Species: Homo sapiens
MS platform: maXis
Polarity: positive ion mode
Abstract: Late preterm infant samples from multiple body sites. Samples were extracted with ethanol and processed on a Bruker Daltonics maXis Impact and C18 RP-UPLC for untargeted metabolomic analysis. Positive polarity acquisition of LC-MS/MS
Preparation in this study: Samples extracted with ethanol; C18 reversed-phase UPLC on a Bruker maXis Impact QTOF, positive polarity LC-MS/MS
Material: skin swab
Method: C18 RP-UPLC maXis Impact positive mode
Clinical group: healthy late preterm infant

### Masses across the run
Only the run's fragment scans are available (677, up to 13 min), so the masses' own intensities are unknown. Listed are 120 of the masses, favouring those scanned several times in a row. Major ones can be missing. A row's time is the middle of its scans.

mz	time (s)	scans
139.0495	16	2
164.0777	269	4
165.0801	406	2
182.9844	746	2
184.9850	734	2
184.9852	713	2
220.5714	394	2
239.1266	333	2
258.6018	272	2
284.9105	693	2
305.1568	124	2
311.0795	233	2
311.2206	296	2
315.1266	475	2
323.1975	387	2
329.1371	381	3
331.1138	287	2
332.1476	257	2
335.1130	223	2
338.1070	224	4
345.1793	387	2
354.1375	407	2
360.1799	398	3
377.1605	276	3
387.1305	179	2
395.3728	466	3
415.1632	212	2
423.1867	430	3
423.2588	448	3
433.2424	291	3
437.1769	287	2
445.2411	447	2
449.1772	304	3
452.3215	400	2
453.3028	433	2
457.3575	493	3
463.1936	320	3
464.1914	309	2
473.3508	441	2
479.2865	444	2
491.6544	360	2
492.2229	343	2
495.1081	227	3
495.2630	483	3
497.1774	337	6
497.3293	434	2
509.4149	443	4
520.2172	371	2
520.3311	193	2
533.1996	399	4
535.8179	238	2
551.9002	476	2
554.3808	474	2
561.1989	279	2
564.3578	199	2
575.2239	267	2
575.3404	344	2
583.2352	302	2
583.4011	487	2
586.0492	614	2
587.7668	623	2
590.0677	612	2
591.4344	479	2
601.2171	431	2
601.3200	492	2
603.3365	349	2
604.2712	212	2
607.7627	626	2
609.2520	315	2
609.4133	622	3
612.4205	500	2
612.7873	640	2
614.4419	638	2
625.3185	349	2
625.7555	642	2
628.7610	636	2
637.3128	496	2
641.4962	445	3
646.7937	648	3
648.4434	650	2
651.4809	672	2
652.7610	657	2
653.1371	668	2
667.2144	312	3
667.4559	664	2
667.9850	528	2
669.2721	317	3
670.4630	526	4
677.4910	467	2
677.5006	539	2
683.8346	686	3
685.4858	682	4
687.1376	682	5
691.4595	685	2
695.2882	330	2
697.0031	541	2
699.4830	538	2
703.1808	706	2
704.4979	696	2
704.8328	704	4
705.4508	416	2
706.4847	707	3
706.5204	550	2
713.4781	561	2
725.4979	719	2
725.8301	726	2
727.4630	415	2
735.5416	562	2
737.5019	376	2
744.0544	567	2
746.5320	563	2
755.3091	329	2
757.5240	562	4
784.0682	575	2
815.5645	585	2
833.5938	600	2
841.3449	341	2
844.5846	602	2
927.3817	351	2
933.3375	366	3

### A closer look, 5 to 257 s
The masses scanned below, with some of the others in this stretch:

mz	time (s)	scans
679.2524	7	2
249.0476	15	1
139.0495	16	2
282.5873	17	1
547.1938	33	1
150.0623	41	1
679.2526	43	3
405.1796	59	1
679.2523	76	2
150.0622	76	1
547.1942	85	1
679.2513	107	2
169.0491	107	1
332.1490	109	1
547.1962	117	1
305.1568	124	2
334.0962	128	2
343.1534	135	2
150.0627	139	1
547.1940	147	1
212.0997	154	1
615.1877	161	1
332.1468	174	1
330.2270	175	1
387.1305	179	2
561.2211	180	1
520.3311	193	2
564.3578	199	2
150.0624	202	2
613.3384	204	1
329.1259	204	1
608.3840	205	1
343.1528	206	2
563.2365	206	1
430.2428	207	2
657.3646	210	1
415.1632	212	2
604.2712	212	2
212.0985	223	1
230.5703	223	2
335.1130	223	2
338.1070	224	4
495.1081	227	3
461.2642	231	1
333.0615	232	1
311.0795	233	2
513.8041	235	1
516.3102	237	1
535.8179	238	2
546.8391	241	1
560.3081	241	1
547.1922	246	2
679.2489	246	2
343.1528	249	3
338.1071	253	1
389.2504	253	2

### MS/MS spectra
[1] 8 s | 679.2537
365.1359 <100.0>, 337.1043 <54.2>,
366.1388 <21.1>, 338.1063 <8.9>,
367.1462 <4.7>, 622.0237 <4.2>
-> Candidate ion formulas, none certain: C40H39O10+ 0.13.

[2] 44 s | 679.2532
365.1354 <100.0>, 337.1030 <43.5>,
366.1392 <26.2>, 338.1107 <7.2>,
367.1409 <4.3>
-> Candidate ion formulas, none certain: C40H39O10+ 0.14.

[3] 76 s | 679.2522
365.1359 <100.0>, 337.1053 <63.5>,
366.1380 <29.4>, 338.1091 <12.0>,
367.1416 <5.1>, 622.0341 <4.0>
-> Candidate ion formulas, none certain: C40H39O10+ 0.14.

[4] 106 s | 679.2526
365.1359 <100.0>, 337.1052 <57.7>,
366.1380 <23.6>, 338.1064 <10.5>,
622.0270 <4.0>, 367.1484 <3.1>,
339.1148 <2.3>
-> Candidate ion formulas, none certain: C40H39O10+ 0.17.

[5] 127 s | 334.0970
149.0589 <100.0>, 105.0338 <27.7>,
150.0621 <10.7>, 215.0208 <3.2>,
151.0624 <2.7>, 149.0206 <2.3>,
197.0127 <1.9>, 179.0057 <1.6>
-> Unassigned.

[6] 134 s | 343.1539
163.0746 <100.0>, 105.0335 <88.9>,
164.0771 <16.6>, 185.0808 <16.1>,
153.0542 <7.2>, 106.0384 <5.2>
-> Tentatively Di(propylene glycol) dibenzoate, CC(COCC(C)OC(=O)c1ccccc1)OC(=O)c1ccccc1 (C20H22O5, [M+H]+). Class: Benzene and substituted derivatives.
Chance of each structure for C20H22O5 [M+H]+: Di(propylene glycol) dibenzoate, CC(COCC(C)OC(=O)c1ccccc1)OC(=O)c1ccccc1: 60% | 2-(2-benzoyloxypropoxy)propyl benzoate, CC(COC(=O)c1ccccc1)OCC(C)OC(=O)c1ccccc1: 11% | 3-(3-benzoyloxypropoxy)propyl benzoate, O=C(OCCCOCCCOC(=O)c1ccccc1)c1ccccc1: 10% | 2-(1-benzoyloxypropan-2-yloxy)propyl benzoate, CC(COC(=O)c1ccccc1)OC(C)COC(=O)c1ccccc1: 9% | other: 10%
Fragment ions: 185.0808: C9H13O4+ | 163.0746: C10H11O2+ | 153.0542: C8H9O3+ | 105.0335: C7H5O+

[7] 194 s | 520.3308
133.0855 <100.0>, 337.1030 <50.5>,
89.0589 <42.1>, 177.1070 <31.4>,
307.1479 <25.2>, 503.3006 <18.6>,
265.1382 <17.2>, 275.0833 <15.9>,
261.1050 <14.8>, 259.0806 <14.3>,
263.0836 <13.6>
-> undecaethylene glycol, OCCOCCOCCOCCOCCOCCOCCOCCOCCOCCOCCO; C22H46O12, [M+NH4]+. No standard was run.

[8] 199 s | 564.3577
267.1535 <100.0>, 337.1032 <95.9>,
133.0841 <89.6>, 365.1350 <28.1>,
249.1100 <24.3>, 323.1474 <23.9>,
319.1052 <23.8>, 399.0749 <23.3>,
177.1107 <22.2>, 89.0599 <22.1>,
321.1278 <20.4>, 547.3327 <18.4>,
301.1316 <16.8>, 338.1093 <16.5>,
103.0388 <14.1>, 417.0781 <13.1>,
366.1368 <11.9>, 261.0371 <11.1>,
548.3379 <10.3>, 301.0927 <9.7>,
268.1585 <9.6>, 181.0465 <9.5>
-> Composition C24H54NO13+; not identified further. A better scan would help confirm this. Much of the strong signal is not assigned to this ion.

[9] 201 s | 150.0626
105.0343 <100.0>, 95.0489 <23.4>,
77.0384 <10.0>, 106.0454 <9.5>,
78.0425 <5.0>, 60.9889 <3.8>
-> Composition C9H9O2+; not identified further. The selected precursor is its M+1 isotope peak.

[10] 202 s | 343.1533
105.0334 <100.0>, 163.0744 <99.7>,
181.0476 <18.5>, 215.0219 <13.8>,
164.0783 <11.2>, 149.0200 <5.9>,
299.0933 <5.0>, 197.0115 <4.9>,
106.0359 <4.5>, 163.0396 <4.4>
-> Tentatively Di(propylene glycol) dibenzoate, CC(COCC(C)OC(=O)c1ccccc1)OC(=O)c1ccccc1 (C20H22O5, [M+H]+). Class: Benzene and substituted derivatives.
Chance of each structure for C20H22O5 [M+H]+: Di(propylene glycol) dibenzoate, CC(COCC(C)OC(=O)c1ccccc1)OC(=O)c1ccccc1: 59% | 2-(2-benzoyloxypropoxy)propyl benzoate, CC(COC(=O)c1ccccc1)OCC(C)OC(=O)c1ccccc1: 11% | 3-(3-benzoyloxypropoxy)propyl benzoate, O=C(OCCCOCCCOC(=O)c1ccccc1)c1ccccc1: 10% | 2-(1-benzoyloxypropan-2-yloxy)propyl benzoate, CC(COC(=O)c1ccccc1)OC(C)COC(=O)c1ccccc1: 9% | other: 11%
Fragment ions: 299.0933: C17H15O5+ | 163.0744: C10H11O2+ | 163.0396: C9H7O3+ | 105.0334: C7H5O+

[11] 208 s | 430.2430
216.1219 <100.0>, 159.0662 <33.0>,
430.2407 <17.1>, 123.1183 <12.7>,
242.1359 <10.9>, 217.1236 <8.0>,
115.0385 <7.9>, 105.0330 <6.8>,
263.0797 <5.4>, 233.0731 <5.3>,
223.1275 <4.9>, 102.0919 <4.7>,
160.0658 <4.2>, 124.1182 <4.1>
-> Likely COC(=O)CCC(=O)OCCN1C(C)(C)CC(OC(=O)CCC(=O)OC)CC1(C)C (C21H35NO8, [M+H]+).
Chance of each structure for C21H35NO8 [M+H]+: COC(=O)CCC(=O)OCCN1C(C)(C)CC(OC(=O)CCC(=O)OC)CC1(C)C: 77% | other: 23%
Fragment ions: 430.2407: C21H36NO8+ precursor | 263.0797: C10H15O8+ | 216.1219: C10H18NO4+ | 159.0662: C7H11O4+ (piece *CCOC(=O)CCC(=O)OC) | 123.1183: C9H15+ | 115.0385: C5H7O3+ (piece *C(=O)CCC(=O)OC) | 105.0330: C7H5O+ | 102.0919: C5H12NO+

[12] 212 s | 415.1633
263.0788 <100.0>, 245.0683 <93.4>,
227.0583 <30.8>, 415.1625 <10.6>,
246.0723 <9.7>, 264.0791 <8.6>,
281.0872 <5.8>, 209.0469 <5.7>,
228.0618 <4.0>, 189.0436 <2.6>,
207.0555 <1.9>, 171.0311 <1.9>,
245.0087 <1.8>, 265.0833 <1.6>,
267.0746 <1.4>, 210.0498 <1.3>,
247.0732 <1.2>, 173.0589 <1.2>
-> Ion formula probably C19H27O10+. May be an in-source fragment.
Fragment ions: 415.1625: C19H27O10+ precursor | 281.0872: C10H17O9+ | 263.0788: C10H15O8+ | 245.0683: C10H13O7+ | 209.0469: C10H9O5+

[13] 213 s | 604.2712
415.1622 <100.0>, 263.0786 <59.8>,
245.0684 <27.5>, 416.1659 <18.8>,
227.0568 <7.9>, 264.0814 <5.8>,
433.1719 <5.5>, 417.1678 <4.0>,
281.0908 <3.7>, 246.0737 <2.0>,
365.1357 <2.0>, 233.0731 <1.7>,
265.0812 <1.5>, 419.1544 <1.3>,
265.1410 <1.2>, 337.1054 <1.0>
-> Likely formula C30H39N5O7 ([M+Na]+, ion C30H39N5NaO7+). Another ion of the same compound would help confirm this.

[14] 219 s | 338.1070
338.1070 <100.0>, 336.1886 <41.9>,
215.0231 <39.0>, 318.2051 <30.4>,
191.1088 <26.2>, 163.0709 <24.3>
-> Ion formula probably C18H18NaO5+. The selected precursor is its M+1 isotope peak.

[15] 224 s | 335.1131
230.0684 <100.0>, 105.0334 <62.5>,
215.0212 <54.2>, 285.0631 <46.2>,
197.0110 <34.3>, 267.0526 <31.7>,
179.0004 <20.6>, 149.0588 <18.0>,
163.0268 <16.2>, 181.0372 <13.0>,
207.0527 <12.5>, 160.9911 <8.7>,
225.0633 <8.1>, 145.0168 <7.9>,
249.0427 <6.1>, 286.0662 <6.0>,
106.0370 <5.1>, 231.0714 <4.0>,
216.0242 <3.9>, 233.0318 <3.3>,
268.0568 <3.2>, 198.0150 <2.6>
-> Likely metal adduct ion.

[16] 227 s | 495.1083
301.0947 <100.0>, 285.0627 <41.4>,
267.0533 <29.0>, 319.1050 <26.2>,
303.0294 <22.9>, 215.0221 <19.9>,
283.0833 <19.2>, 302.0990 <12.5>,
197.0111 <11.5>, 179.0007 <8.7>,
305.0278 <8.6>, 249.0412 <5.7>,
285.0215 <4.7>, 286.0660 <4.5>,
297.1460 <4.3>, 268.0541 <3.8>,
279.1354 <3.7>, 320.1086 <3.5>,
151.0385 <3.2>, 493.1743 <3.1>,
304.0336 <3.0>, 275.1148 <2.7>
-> Candidate ion formulas, none certain: C21H23N2O10S+ 0.20.

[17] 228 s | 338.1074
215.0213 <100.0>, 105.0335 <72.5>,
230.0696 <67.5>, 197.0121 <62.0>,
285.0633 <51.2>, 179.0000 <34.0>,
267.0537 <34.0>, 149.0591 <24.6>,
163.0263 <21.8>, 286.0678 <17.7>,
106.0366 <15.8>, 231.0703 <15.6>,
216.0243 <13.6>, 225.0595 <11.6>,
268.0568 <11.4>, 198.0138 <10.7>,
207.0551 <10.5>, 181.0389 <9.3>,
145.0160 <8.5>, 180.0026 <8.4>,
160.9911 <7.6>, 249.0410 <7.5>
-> Ion formula probably C18H18NaO5+. The selected precursor is its M+1 isotope peak.

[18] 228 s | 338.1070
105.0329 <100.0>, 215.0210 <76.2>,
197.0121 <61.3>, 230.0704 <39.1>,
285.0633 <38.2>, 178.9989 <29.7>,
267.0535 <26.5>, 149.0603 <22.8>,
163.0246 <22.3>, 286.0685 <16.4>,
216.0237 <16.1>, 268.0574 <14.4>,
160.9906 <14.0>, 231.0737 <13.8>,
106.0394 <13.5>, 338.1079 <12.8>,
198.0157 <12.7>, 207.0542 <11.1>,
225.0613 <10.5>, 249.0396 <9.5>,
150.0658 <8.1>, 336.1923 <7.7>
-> Ion formula probably C18H18NaO5+. The selected precursor is its M+1 isotope peak.

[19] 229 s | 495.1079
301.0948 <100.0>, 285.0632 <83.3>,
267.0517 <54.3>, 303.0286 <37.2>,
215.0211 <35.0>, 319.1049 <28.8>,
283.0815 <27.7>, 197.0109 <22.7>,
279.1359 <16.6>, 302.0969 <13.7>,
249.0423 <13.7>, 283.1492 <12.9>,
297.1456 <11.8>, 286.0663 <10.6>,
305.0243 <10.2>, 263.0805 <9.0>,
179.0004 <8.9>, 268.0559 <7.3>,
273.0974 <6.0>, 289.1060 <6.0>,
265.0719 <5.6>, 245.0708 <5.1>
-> Candidate ion formulas, none certain: C21H23N2O10S+ 0.23.

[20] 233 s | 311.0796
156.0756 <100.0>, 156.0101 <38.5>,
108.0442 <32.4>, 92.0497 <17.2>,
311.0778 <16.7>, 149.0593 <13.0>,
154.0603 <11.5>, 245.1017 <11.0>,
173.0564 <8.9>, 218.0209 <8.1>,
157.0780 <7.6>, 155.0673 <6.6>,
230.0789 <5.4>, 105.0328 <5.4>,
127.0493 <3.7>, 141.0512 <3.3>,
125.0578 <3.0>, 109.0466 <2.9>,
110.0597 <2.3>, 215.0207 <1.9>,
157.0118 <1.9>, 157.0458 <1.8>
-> Likely Sulfadimethoxine, COc1cc(NS(=O)(=O)c2ccc(N)cc2)nc(OC)n1 (C12H14N4O4S, [M+H]+). Class: Benzene and substituted derivatives.
Chance of each structure for C12H14N4O4S [M+H]+: Sulfadimethoxine, COc1cc(NS(=O)(=O)c2ccc(N)cc2)nc(OC)n1: 78% | sulphamoprine, COc1cc(OC)nc(NS(=O)(=O)c2ccc(N)cc2)n1: 9% | Sulfadoxine, COc1ncnc(NS(=O)(=O)c2ccc(N)cc2)c1OC: 5% | other: 8%
Fragment ions: 311.0778: C12H15N4O4S+ precursor | 245.1017: C12H13N4O2+ | 173.0564: C6H9N2O4+ | 156.0756: C6H10N3O2+ (piece *Nc1cc(OC)nc(OC)n1) | 154.0603: C6H8N3O2+ (piece *Nc1cc(OC)nc(OC)n1) | 149.0593: C9H9O2+ | 108.0442: C6H6NO+ | 105.0328: C7H5O+ | 92.0497: C6H6N+ (piece *c1ccc(N)cc1)

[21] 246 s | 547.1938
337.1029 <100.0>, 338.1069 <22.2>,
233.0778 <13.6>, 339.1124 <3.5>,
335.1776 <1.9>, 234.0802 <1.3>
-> Candidate ion formulas, none certain: C26H31N2O11+ 0.10.

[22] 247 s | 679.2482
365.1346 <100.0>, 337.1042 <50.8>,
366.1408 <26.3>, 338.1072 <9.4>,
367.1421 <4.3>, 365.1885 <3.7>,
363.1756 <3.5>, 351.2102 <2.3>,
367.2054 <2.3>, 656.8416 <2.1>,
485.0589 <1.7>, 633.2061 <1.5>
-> Candidate ion formulas, none certain: C29H43O18+ 0.26.

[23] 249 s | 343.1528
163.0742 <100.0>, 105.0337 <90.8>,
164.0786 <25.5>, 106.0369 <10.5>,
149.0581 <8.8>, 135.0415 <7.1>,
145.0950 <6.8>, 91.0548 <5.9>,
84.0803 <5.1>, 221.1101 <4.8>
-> Tentatively Di(propylene glycol) dibenzoate, CC(COCC(C)OC(=O)c1ccccc1)OC(=O)c1ccccc1 (C20H22O5, [M+H]+). Class: Benzene and substituted derivatives.
Chance of each structure for C20H22O5 [M+H]+: Di(propylene glycol) dibenzoate, CC(COCC(C)OC(=O)c1ccccc1)OC(=O)c1ccccc1: 60% | 2-(2-benzoyloxypropoxy)propyl benzoate, CC(COC(=O)c1ccccc1)OCC(C)OC(=O)c1ccccc1: 11% | 3-(3-benzoyloxypropoxy)propyl benzoate, O=C(OCCCOCCCOC(=O)c1ccccc1)c1ccccc1: 10% | 2-(1-benzoyloxypropan-2-yloxy)propyl benzoate, CC(COC(=O)c1ccccc1)OC(C)COC(=O)c1ccccc1: 9% | other: 10%
Fragment ions: 163.0742: C10H11O2+ | 149.0581: C9H9O2+ | 105.0337: C7H5O+ | 91.0548: C7H7+

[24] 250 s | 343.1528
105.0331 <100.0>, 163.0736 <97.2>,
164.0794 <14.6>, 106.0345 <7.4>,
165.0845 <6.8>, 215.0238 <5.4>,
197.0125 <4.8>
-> Composition C20H23O5+; not identified further. A better scan would help confirm this. Much of the strong signal is not assigned to this ion.

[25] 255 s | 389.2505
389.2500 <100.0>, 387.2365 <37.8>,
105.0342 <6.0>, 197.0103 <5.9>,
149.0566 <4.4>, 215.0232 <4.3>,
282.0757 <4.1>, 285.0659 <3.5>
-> Candidate ion formulas, none certain: C18H38NaO7+ 0.28.

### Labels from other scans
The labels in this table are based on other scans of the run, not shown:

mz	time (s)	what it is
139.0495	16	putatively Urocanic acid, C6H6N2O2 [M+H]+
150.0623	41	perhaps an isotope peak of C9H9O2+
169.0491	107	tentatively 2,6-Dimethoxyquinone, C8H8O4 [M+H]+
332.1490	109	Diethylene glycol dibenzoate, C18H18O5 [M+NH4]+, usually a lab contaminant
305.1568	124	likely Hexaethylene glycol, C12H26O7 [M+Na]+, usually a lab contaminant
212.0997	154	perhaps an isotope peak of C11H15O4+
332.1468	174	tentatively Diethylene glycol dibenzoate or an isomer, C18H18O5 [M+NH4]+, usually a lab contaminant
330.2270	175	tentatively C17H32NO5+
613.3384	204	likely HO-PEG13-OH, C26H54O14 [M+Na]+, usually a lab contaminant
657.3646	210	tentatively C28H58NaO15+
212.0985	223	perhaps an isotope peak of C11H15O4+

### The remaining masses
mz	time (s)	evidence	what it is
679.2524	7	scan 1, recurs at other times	unknown (perhaps background, or a peak's tail)
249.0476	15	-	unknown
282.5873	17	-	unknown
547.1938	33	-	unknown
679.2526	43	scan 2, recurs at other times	unknown (perhaps background, or a peak's tail)
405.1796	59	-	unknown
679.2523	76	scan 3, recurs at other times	unknown (perhaps background, or a peak's tail)
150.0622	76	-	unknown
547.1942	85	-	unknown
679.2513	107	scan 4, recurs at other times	unknown (perhaps background, or a peak's tail)
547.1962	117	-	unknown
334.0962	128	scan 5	unknown
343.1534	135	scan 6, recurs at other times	tentatively Di(propylene glycol) dibenzoate, C20H22O5 [M+H]+, usually a lab contaminant (perhaps background, or a peak's tail)
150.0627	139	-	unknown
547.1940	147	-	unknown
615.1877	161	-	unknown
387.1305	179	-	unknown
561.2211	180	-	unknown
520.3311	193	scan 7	likely undecaethylene glycol, C22H46O12 [M+NH4]+, usually a lab contaminant
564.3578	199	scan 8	probably C24H54NO13+ (the spectrum may be mixed)
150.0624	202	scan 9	perhaps an isotope peak of C9H9O2+
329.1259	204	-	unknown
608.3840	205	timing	probably [M+NH4]+ of the molecule that gives 613.3384 (likely HO-PEG13-OH), usually a lab contaminant
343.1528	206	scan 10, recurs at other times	tentatively Di(propylene glycol) dibenzoate, C20H22O5 [M+H]+, usually a lab contaminant (perhaps background, or a peak's tail)
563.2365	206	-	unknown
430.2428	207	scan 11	likely COC(=O)CCC(=O)OCCN1C(C)(C)CC(OC(=O)CCC(=O)OC)CC1(C)C, C21H35NO8 [M+H]+, usually a lab contaminant
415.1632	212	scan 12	tentatively C19H27O10+
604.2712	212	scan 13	probably C30H39N5O7 [M+Na]+
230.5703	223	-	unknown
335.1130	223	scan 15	probably a metal adduct ion
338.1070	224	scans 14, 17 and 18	perhaps an isotope peak of C18H18NaO5+
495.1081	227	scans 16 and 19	unknown
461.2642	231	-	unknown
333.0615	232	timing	probably [M+Na]+ of the molecule that gives 311.0795 (likely Sulfadimethoxine), often an added standard
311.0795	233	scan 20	likely Sulfadimethoxine, C12H14N4O4S [M+H]+, often an added standard
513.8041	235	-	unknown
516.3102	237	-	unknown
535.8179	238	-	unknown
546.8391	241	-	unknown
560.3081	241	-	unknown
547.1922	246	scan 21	unknown
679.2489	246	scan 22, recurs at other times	unknown (perhaps background, or a peak's tail)
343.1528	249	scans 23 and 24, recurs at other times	tentatively Di(propylene glycol) dibenzoate, C20H22O5 [M+H]+, usually a lab contaminant (perhaps background, or a peak's tail)
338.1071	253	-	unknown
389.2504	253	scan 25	unknown

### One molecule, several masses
- At 204 s, 2 masses probably come from one molecule, likely HO-PEG13-OH (C26H54O14), usually a lab contaminant: 613.3384 [M+Na]+ and 608.3840 [M+NH4]+.
- At 233 s, 2 masses probably come from one molecule, likely Sulfadimethoxine (C12H14N4O4S), often an added standard: 311.0795 [M+H]+ and 333.0615 [M+Na]+.